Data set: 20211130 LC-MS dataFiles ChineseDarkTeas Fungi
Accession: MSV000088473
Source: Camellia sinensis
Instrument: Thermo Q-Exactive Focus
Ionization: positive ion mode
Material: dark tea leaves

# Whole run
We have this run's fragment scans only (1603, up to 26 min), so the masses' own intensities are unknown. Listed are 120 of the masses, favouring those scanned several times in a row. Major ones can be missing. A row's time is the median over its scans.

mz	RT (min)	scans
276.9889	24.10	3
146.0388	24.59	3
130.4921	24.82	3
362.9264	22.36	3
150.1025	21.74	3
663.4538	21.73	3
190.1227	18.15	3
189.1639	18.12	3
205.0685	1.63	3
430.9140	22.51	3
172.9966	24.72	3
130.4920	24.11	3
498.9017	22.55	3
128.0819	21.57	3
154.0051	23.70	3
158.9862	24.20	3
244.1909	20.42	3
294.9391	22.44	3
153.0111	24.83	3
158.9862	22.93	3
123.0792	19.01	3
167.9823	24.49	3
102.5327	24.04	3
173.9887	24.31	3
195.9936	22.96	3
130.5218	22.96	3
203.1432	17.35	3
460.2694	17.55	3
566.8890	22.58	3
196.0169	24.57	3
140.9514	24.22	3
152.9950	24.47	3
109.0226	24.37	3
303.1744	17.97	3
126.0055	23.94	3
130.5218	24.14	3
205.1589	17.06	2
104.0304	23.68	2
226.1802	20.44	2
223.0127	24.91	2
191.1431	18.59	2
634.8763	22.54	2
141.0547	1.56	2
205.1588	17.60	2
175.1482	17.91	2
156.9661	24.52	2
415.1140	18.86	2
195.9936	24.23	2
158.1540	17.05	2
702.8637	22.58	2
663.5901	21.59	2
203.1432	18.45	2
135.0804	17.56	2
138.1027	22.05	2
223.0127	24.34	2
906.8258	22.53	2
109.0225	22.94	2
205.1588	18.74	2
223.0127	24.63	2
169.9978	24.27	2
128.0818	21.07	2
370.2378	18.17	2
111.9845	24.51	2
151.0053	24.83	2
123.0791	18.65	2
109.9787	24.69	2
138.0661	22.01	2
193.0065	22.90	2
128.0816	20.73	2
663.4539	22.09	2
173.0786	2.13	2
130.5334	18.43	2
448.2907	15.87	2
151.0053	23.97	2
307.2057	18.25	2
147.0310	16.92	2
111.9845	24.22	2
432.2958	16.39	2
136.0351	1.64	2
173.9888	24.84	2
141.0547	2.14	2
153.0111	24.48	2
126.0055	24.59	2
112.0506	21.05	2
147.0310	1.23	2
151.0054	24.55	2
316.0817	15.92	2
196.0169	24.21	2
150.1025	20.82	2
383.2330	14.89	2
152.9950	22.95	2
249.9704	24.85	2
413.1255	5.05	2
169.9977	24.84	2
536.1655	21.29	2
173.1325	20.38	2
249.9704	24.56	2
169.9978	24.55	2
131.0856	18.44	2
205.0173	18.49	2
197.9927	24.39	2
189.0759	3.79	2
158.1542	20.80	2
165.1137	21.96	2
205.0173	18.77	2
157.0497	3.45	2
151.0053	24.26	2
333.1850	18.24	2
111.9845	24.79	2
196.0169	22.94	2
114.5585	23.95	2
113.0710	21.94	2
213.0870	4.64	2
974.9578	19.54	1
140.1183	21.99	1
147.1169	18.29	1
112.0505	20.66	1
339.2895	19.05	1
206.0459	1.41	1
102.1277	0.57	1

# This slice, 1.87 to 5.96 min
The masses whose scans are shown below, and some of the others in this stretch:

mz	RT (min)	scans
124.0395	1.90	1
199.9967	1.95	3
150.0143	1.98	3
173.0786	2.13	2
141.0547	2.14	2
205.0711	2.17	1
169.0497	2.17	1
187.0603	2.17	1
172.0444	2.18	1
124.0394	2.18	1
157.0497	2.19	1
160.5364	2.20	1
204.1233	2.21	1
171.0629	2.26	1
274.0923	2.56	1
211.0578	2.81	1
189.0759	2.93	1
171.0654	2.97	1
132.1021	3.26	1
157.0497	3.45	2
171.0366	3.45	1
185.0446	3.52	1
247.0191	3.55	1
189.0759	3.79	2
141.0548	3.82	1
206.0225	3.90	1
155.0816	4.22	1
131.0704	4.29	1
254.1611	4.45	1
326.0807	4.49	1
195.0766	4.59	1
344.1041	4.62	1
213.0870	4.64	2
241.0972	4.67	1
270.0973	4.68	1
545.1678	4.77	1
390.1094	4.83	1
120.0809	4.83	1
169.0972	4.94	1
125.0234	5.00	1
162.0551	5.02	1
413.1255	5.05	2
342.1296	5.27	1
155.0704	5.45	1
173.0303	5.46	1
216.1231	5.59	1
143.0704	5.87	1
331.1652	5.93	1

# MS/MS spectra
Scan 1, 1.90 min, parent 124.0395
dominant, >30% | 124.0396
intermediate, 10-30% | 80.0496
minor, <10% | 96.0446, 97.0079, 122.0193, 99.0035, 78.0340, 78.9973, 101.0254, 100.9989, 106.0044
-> Likely nicotinic acid, O=C(O)c1cccnc1 (C6H5NO2, [M+H]+). Likely class: Pyridines and derivatives.
Ranked candidates for C6H5NO2 [M+H]+:
  nicotinic acid, O=C(O)c1cccnc1 0.87
  none of these 0.13
Peak assignments:
  78.0340 C5H4N+ (CH2O2 lost)
  80.0496 C5H6N+ (CO2 lost)
  96.0446 C5H6NO+ (CO lost)
  124.0396 precursor

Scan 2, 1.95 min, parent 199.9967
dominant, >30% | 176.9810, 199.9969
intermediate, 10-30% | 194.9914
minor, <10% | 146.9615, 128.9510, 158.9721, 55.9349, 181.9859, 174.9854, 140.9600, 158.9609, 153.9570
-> Reads as inorganic or metal-containing ion.

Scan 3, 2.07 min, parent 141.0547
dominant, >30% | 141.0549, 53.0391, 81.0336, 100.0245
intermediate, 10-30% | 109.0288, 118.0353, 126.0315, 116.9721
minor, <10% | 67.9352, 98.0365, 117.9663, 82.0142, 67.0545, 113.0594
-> Tentative composition C7H9O3+. May be an in-source fragment.
Peak assignments:
  53.0391 C4H5+ (C3H4O3 lost)
  67.0545 C5H7+ (C2H2O3 lost)
  81.0336 C5H5O+ (C2H4O2 lost)
  109.0288 C6H5O2+ (CH4O lost)
  113.0594 C6H9O2+ (CO lost)
  126.0315 C6H6O3+•
  141.0549 precursor

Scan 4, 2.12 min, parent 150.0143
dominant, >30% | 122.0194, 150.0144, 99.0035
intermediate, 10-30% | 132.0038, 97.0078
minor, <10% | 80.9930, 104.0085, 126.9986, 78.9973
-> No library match. Formula: undetermined. Losses from the precursor: H2O to 132.0038, CO to 122.0194.

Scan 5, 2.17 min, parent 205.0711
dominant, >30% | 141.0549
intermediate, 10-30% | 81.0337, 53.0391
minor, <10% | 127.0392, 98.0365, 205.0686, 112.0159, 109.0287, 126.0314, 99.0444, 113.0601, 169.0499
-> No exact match. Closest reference: Meglutol, CC(O)(CC(=O)O)CC(=O)O ([M+H]+ 163.0601), shifted by +42.0106 (+C2H2O). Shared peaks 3, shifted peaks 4. Formula C8H12O6, [M+H]+. The scaffold is a hypothesis.
Peak assignments:
  53.0391 C4H5+
  81.0337 C5H5O+
  99.0444 C5H7O2+
  109.0287 C6H5O2+
  113.0601 C6H9O2+ (C2H4O4 lost)
  127.0392 C6H7O3+ (C2H6O3 lost)
  141.0549 C7H9O3+ (CH2O2 + H2O lost)
  169.0499 C8H9O4+ (2 H2O lost)
  205.0686 precursor

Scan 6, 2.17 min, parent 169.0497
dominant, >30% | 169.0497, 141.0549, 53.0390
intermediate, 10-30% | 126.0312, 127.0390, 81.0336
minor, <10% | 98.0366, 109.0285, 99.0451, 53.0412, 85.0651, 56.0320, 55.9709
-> Elutes with scan 5, and together they fit one molecule, C8H12O6, as [M+H]+ there and [M+H-2H2O]+ here. So this ion is probably C8H9O4+.
Ranked candidates for C8H8O4 [M+H]+:
  2,6-Dimethoxyquinone, COC1=CC(=O)C=C(OC)C1=O 0.48
  3,5-dimethoxycyclohexa-3,5-diene-1,2-dione, COC1=CC(=O)C(=O)C(OC)=C1 0.06
  2-hydroxy-5-methoxy-3-methylcyclohexa-2,5-diene-1,4-dione, COC1=CC(=O)C(O)=C(C)C1=O 0.06
  2,5-Dimethoxy-1,4-benzoquinone, COC1=CC(=O)C(OC)=CC1=O 0.05
  none of these 0.35
Peak assignments:
  53.0390 C4H5+
  81.0336 C5H5O+ (C3H4O3 lost)
  85.0651 C5H9O+ (C3O3 lost)
  99.0451 C5H7O2+ (C3H2O2 lost)
  109.0285 C6H5O2+ (C2H4O2 lost)
  126.0312 C6H6O3+•
  127.0390 C6H7O3+ (C2H2O lost)
  141.0549 C7H9O3+ (CO lost)
  169.0497 precursor

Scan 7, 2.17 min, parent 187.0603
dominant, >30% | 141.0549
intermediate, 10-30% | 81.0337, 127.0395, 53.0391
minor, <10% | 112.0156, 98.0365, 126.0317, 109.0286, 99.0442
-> C8H11O5+; most likely C8H10O5 as [M+H]+. No structure assigned.
Peak assignments:
  53.0391 C4H5+
  81.0337 C5H5O+
  109.0286 C6H5O2+ (C2H6O3 lost)
  127.0395 C6H7O3+ (C2H4O2 lost)
  141.0549 C7H9O3+ (CH2O2 lost)

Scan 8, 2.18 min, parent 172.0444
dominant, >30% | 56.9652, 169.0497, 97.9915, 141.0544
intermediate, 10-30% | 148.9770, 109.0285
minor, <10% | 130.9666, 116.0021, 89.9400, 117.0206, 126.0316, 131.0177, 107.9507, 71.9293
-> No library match. Formula: undetermined. Small ions: 109.0285 C6H5O2+.

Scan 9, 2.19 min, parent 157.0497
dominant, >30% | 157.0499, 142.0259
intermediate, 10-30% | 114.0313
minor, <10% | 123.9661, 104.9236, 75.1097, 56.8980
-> C7H9O4+; most likely C7H8O4 as [M+H]+. No structure assigned.
Ranked candidates for C7H8O4 [M+H]+:
  2,6-dihydroxy-4-methoxycyclohexa-2,4-dien-1-one, COC1=CC(O)C(=O)C(O)=C1 0.20
  Iretol, COc1c(O)cc(O)cc1O 0.09
  2-(hydroxymethyl)-5-methoxy-4H-pyran-4-one, COc1coc(CO)cc1=O 0.05
  none of these 0.66
Peak assignments:
  142.0259 C6H6O4+•
  157.0499 precursor

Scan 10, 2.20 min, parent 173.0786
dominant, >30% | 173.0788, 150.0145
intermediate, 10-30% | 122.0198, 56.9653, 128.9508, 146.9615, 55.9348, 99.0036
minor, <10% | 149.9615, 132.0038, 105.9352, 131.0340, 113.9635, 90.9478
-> Tentative composition C6H14NaO4+. This spectrum alone may not be enough to confirm it. Some main peaks are unassigned, so the spectrum may be mixed.

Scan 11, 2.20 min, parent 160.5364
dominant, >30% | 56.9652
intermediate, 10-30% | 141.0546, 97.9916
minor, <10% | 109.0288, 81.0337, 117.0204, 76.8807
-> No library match. Formula: undetermined.

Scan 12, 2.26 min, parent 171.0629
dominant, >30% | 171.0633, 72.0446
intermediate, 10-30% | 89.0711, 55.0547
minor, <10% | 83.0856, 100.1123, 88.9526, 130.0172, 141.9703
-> Tentative composition C6H12NaO4+.

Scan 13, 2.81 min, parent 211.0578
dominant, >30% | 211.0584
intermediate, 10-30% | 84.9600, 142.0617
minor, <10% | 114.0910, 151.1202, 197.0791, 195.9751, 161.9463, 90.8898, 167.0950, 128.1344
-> Ion formula C8H12NaO5+; adduct and structure open. This ion alone may not settle the call.

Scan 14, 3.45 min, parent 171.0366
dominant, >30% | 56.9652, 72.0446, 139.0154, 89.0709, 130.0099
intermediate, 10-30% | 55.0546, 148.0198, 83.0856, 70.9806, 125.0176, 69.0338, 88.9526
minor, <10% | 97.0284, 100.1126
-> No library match. Formula: undetermined. Small ions: 97.0284 C5H5O2+, 72.0446 C3H6NO+.

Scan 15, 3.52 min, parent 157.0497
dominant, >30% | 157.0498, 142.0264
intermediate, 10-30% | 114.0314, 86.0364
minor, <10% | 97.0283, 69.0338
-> Ion formula C7H9O4+; adduct and structure open.
Peak assignments:
  142.0264 C6H6O4+•
  157.0498 precursor

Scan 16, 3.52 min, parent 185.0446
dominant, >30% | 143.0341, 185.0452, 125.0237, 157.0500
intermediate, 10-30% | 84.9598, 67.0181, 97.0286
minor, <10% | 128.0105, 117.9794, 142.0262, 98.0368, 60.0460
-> C8H9O5+; most likely C8H8O5 as [M+H]+. No structure assigned.
Ranked candidates for C8H8O5 [M+H]+:
  methyl 4-methoxy-6-oxopyran-2-carboxylate, COC(=O)c1cc(OC)cc(=O)o1 0.06
  2-hydroxy-3,5-dimethoxycyclohexa-2,5-diene-1,4-dione, COC1=CC(=O)C(O)=C(OC)C1=O 0.04
  methyl 5-methoxy-4-oxopyran-2-carboxylate, COC(=O)c1cc(=O)c(OC)co1 (in silico) 0.03
  none of these 0.87
Peak assignments:
  67.0181 C4H3O+
  97.0286 C5H5O2+ (C3H4O3 lost)
  125.0237 C6H5O3+ (C2H4O2 lost)
  143.0341 C6H7O4+ (C2H2O lost)
  157.0500 C7H9O4+ (CO lost)
  185.0452 precursor

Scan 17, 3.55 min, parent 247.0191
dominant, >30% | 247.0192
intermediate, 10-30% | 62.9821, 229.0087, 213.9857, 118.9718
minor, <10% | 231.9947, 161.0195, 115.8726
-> Reads as inorganic or metal-containing ion.

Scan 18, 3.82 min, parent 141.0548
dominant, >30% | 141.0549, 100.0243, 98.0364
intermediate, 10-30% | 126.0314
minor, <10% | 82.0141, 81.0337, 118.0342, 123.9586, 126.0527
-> C7H9O3+; most likely C7H8O3 as [M+H]+. No structure assigned.
Ranked candidates for C7H8O3 [M+H]+:
  3-methoxy-5-methylpyran-4-one, COc1cocc(C)c1=O 0.13
  5-methoxy-2-methylpyran-4-one, COc1coc(C)cc1=O 0.03
  none of these 0.84
Peak assignments:
  81.0337 C5H5O+ (C2H4O2 lost)
  126.0314 C6H6O3+•
  141.0549 precursor

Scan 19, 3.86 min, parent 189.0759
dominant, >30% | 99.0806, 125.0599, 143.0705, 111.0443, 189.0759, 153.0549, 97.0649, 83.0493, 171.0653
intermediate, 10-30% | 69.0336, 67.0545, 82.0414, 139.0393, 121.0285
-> C8H13O5+; most likely C8H12O5 as [M+H]+. No structure assigned.
Peak assignments:
  67.0545 C5H7+
  69.0336 C4H5O+
  83.0493 C5H7O+
  97.0649 C6H9O+ (C2H4O4 lost)
  99.0806 C6H11O+ (C2H2O4 lost)
  111.0443 C6H7O2+ (C2H6O3 lost)
  121.0285 C7H5O2+
  125.0599 C7H9O2+ (CH2O2 + H2O lost)
  139.0393 C7H7O3+
  143.0705 C7H11O3+ (CH2O2 lost)
  153.0549 C8H9O3+ (2 H2O lost)
  171.0653 C8H11O4+ (H2O lost)
  189.0759 precursor

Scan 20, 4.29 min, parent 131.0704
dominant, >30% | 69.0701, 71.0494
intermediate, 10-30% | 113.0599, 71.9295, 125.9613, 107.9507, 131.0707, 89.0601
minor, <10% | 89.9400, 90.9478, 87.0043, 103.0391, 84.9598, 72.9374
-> [M+H]+ of C6H10O3; best candidate, uncertain: Mevalolactone, CC1(O)CCOC(=O)C1. Likely class: Lactones.
Ranked candidates for C6H10O3 [M+H]+:
  Mevalolactone, CC1(O)CCOC(=O)C1 0.53
  none of these 0.47
Peak assignments:
  69.0701 C5H9+ (CH2O3 lost)
  71.0494 C4H7O+ (C2H4O2 lost)
  89.0601 C4H9O2+ (C2H2O lost)
  103.0391 C4H7O3+ (C2H4 lost)
  113.0599 C6H9O2+ (H2O lost)
  131.0707 precursor

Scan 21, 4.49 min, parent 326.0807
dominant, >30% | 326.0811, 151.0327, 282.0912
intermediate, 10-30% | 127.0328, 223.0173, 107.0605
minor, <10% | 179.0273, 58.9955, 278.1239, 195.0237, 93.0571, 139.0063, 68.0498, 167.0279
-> Tentative composition C13H16N3O5S+.
Peak assignments:
  58.9955 C2H3S+
  107.0605 C6H7N2+
  127.0328 C5H7N2S+
  151.0327 C7H7N2S+
  179.0273 C8H7N2OS+
  223.0173 C9H7N2O3S+
  282.0912 C12H16N3O3S+ (CO2 lost)
  326.0811 precursor

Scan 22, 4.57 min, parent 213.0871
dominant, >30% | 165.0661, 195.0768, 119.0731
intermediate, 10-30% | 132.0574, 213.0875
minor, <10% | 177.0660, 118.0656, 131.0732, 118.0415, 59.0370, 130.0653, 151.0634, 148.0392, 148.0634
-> [M+H]+ of C9H12N2O4; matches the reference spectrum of NC(CO)C(O)c1ccc([N+](=O)[O-])cc1.
Peak assignments:
  118.0656 C8H8N+ (CH5NO4 lost)
  119.0731 C8H9N+•
  148.0392 C8H6NO2+
  165.0661 C8H9N2O2+ (CH4O2 lost)
  177.0660 C9H9N2O2+ (2 H2O lost)
  195.0768 C9H11N2O3+ (H2O lost)
  213.0875 precursor

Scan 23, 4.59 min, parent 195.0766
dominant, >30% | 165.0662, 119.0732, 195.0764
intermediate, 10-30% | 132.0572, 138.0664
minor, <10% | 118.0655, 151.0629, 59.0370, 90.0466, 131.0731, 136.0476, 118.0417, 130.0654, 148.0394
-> Elutes with scan 22, and together they fit one molecule, C9H12N2O4, as [M+H]+ there and [M+H-H2O]+ here. The ion is then C9H11N2O3+.
Peak assignments:
  118.0655 C8H8N+ (CH3NO3 lost)
  119.0732 C8H9N+•
  165.0662 C8H9N2O2+ (CH2O lost)
  195.0764 precursor

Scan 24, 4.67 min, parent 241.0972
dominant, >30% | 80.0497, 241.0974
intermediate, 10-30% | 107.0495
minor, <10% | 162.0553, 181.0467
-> Ion formula C14H13N2O2+; adduct and structure open.
Peak assignments:
  80.0497 C5H6N+
  107.0495 C7H7O+
  162.0553 C9H8NO2+ (C5H5N lost)
  241.0974 precursor

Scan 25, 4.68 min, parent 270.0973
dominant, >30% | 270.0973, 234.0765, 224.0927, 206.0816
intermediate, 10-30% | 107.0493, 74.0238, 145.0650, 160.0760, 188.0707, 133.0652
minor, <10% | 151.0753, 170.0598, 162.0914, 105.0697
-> C12H16NO6+; most likely C12H15NO6 as [M+H]+. No structure assigned.
Ranked candidates for C12H15NO6 [M+H]+:
  NC(CC(O)(Cc1ccc(O)cc1)C(=O)O)C(=O)O 0.10
  none of these 0.90
Peak assignments:
  74.0238 C2H4NO2+
  105.0697 C8H9+
  107.0493 C7H7O+
  133.0652 C9H9O+
  145.0650 C10H9O+
  151.0753 C9H11O2+
  160.0760 C10H10NO+
  162.0914 C10H12NO+
  170.0598 C11H8NO+
  188.0707 C11H10NO2+
  206.0816 C11H12NO3+ (CH2O2 + H2O lost)
  224.0927 C11H14NO4+ (CH2O2 lost)
  234.0765 C12H12NO4+ (2 H2O lost)
  270.0973 precursor

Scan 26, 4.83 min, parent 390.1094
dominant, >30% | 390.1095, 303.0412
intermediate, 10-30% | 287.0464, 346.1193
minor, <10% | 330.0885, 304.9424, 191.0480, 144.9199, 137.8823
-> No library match. Ranked ion formulas (unconfirmed): C16H19F3N3O3S+ 0.27. Losses from the precursor: CO2 to 346.1193, C2H4O2 to 330.0885.

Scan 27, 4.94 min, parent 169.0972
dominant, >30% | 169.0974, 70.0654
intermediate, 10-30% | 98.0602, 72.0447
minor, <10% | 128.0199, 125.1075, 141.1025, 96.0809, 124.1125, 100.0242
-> Ion formula C8H13N2O2+; adduct and structure open. Likely class: Carboxylic acids and derivatives.
Peak assignments:
  70.0654 C4H8N+ (C4H5NO2 lost)
  72.0447 C3H6NO+ (C5H7NO lost)
  96.0809 C6H10N+ (C2H3NO2 lost)
  98.0602 C5H8NO+ (C3H5NO lost)
  125.1075 C7H13N2+ (CO2 lost)
  141.1025 C7H13N2O+ (CO lost)
  169.0974 precursor

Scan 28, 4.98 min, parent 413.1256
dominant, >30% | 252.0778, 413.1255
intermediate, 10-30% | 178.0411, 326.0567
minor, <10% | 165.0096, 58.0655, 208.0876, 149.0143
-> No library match. Ranked ion formulas (unconfirmed): C18H22N4NaO4S+ 0.11. Small ions: 58.0655 C3H8N+.

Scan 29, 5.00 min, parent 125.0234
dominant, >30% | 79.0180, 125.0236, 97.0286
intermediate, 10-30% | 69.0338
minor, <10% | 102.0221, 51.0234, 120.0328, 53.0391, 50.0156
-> Ion formula C6H5O3+; adduct and structure open.
Peak assignments:
  51.0234 C4H3+ (C2H2O3 lost)
  53.0391 C4H5+ (C2O3 lost)
  69.0338 C4H5O+ (C2O2 lost)
  79.0180 C5H3O+ (CH2O2 lost)
  97.0286 C5H5O2+ (CO lost)
  125.0236 precursor

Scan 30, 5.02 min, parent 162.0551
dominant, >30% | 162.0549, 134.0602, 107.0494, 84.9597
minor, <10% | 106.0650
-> C9H8NO2+; most likely C9H7NO2 as [M+H]+. No structure assigned.
Peak assignments:
  106.0650 C7H8N+ (C2O2 lost)
  107.0494 C7H7O+ (C2HNO lost)
  134.0602 C8H8NO+ (CO lost)
  162.0549 precursor

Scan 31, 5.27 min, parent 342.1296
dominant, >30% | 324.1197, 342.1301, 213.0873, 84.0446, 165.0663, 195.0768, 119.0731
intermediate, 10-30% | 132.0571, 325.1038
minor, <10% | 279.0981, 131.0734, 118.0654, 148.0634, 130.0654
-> C14H20N3O7+; most likely C14H19N3O7 as [M+H]+. No structure assigned.
Ranked candidates for C14H19N3O7 [M+H]+:
  NC(CCC(=O)NC(CO)C(O)c1ccc([N+](=O)[O-])cc1)C(=O)O (in silico) 0.24
  none of these 0.76
Peak assignments:
  84.0446 C4H6NO+
  118.0654 C8H8N+
  119.0731 C8H9N+•
  130.0654 C9H8N+
  132.0571 C9H8O+•
  165.0663 C8H9N2O2+
  195.0768 C9H11N2O3+
  213.0873 C9H13N2O4+
  279.0981 C13H15N2O5+ (CH5NO2 lost)
  324.1197 C14H18N3O6+ (H2O lost)
  325.1038 C14H17N2O7+ (NH3 lost)
  342.1301 precursor

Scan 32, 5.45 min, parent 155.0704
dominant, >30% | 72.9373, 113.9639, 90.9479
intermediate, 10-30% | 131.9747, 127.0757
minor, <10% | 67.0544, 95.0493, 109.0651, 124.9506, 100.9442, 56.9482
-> Ion formula C8H11O3+; adduct and structure open. Some main peaks are unassigned, so the spectrum may be mixed.

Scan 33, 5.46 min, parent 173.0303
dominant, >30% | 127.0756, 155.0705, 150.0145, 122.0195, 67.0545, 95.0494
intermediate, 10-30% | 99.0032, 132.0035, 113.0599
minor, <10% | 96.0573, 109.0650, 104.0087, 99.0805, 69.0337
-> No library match. Formula: undetermined.

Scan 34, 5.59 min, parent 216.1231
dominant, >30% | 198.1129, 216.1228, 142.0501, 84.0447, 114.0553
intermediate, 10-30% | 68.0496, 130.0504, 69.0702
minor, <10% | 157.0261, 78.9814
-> C10H18NO4+; most likely C10H17NO4 as [M+H]+. No structure assigned.
Ranked candidates for C10H17NO4 [M+H]+:
  CC(C)(O)CCN1C(=O)CCC1C(=O)O 0.24
  1-(5-hydroxypentyl)-5-oxopyrrolidine-2-carboxylic acid, O=C(O)C1CCC(=O)N1CCCCCO 0.06
  none of these 0.70
Peak assignments:
  68.0496 C4H6N+
  69.0702 C5H9+
  84.0447 C4H6NO+
  114.0553 C5H8NO2+
  130.0504 C5H8NO3+ (C5H10O lost)
  142.0501 C6H8NO3+ (C4H10O lost)
  198.1129 C10H16NO3+ (H2O lost)
  216.1228 precursor

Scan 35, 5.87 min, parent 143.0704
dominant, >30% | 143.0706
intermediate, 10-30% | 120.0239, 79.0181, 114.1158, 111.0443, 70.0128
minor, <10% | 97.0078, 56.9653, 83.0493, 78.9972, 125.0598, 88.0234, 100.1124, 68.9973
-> C7H11O3+; most likely C7H10O3 as [M+H]+. No structure assigned.

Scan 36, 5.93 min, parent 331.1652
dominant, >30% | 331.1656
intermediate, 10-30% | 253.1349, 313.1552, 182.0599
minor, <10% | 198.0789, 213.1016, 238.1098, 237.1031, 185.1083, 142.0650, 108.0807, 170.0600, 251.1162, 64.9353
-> C18H23N2O4+; most likely C18H22N2O4 as [M+H]+. No structure assigned.
Peak assignments:
  108.0807 C7H10N+
  142.0650 C10H8N+
  170.0600 C11H8NO+
  182.0599 C12H8NO+
  185.1083 C12H13N2+
  198.0789 C12H10N2O+•
  213.1016 C13H13N2O+
  237.1031 C15H13N2O+
  238.1098 C15H14N2O+•
  251.1162 C13H17NO4+•
  253.1349 C16H17N2O+ (C2H6O3 lost)
  313.1552 C18H21N2O3+ (H2O lost)
  331.1656 precursor

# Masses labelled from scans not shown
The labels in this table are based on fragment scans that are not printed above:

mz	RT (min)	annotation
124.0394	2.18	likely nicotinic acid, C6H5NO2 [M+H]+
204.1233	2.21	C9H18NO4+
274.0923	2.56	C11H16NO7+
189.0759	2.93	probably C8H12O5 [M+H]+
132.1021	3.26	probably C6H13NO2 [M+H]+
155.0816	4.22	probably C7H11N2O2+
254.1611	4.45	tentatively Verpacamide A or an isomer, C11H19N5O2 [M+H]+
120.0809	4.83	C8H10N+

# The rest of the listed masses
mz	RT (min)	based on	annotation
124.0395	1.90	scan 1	likely nicotinic acid, C6H5NO2 [M+H]+
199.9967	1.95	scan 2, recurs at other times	probably an inorganic or metal-containing ion (perhaps background, or a peak's tail)
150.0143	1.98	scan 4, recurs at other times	not assigned (perhaps background, or a peak's tail)
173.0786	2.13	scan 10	tentatively C6H14NaO4+ (the spectrum may be mixed)
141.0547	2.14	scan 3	tentatively C7H9O3+
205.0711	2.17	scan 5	probably C8H12O6 [M+H]+
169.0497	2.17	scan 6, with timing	probably [M+H-2H2O]+ of the molecule that gives 205.0711 (C8H12O6)
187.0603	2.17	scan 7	probably C8H10O5 [M+H]+
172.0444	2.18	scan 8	not assigned
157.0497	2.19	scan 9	probably C7H8O4 [M+H]+
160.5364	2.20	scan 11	not assigned
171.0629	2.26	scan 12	tentatively C6H12NaO4+
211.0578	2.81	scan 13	probably C8H12NaO5+
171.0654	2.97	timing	probably [M+H-H2O]+ of the molecule that gives 189.0759 (C8H12O5)
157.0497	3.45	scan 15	C7H9O4+
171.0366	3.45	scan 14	not assigned
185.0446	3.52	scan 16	probably C8H8O5 [M+H]+
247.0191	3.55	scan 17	probably an inorganic or metal-containing ion
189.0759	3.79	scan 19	probably C8H12O5 [M+H]+
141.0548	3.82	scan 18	probably C7H8O3 [M+H]+
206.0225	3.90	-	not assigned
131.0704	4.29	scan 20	tentatively Mevalolactone, C6H10O3 [M+H]+
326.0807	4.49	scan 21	tentatively C13H16N3O5S+
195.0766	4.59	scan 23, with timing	probably [M+H-H2O]+ of the molecule that gives 213.0870 (putatively NC(CO)C(O)c1ccc([N+](=O)[O-])cc1)
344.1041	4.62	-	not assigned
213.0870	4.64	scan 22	putatively NC(CO)C(O)c1ccc([N+](=O)[O-])cc1, C9H12N2O4 [M+H]+
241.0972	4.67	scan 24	C14H13N2O2+
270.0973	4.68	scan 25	probably C12H15NO6 [M+H]+
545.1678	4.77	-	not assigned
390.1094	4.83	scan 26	not assigned
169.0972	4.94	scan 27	C8H13N2O2+
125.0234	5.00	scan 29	C6H5O3+
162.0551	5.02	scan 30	probably C9H7NO2 [M+H]+
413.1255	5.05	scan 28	not assigned
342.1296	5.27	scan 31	probably C14H19N3O7 [M+H]+
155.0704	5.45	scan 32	probably C8H11O3+ (the spectrum may be mixed)
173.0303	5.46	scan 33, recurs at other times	not assigned (perhaps background, or a peak's tail)
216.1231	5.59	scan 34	probably C10H17NO4 [M+H]+
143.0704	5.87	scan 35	probably C7H10O3 [M+H]+
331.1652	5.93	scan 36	probably C18H22N2O4 [M+H]+

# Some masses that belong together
- At 2.17 min, 2 masses probably come from one molecule, C8H12O6: 205.0711 [M+H]+ and 169.0497 [M+H-2H2O]+.
- At 2.93 min, 2 masses probably come from one molecule, C8H12O5: 189.0759 [M+H]+ and 171.0654 [M+H-H2O]+.
- At 4.64 min, 2 masses probably come from one molecule, putatively NC(CO)C(O)c1ccc([N+](=O)[O-])cc1 (C9H12N2O4): 213.0870 [M+H]+ and 195.0766 [M+H-H2O]+.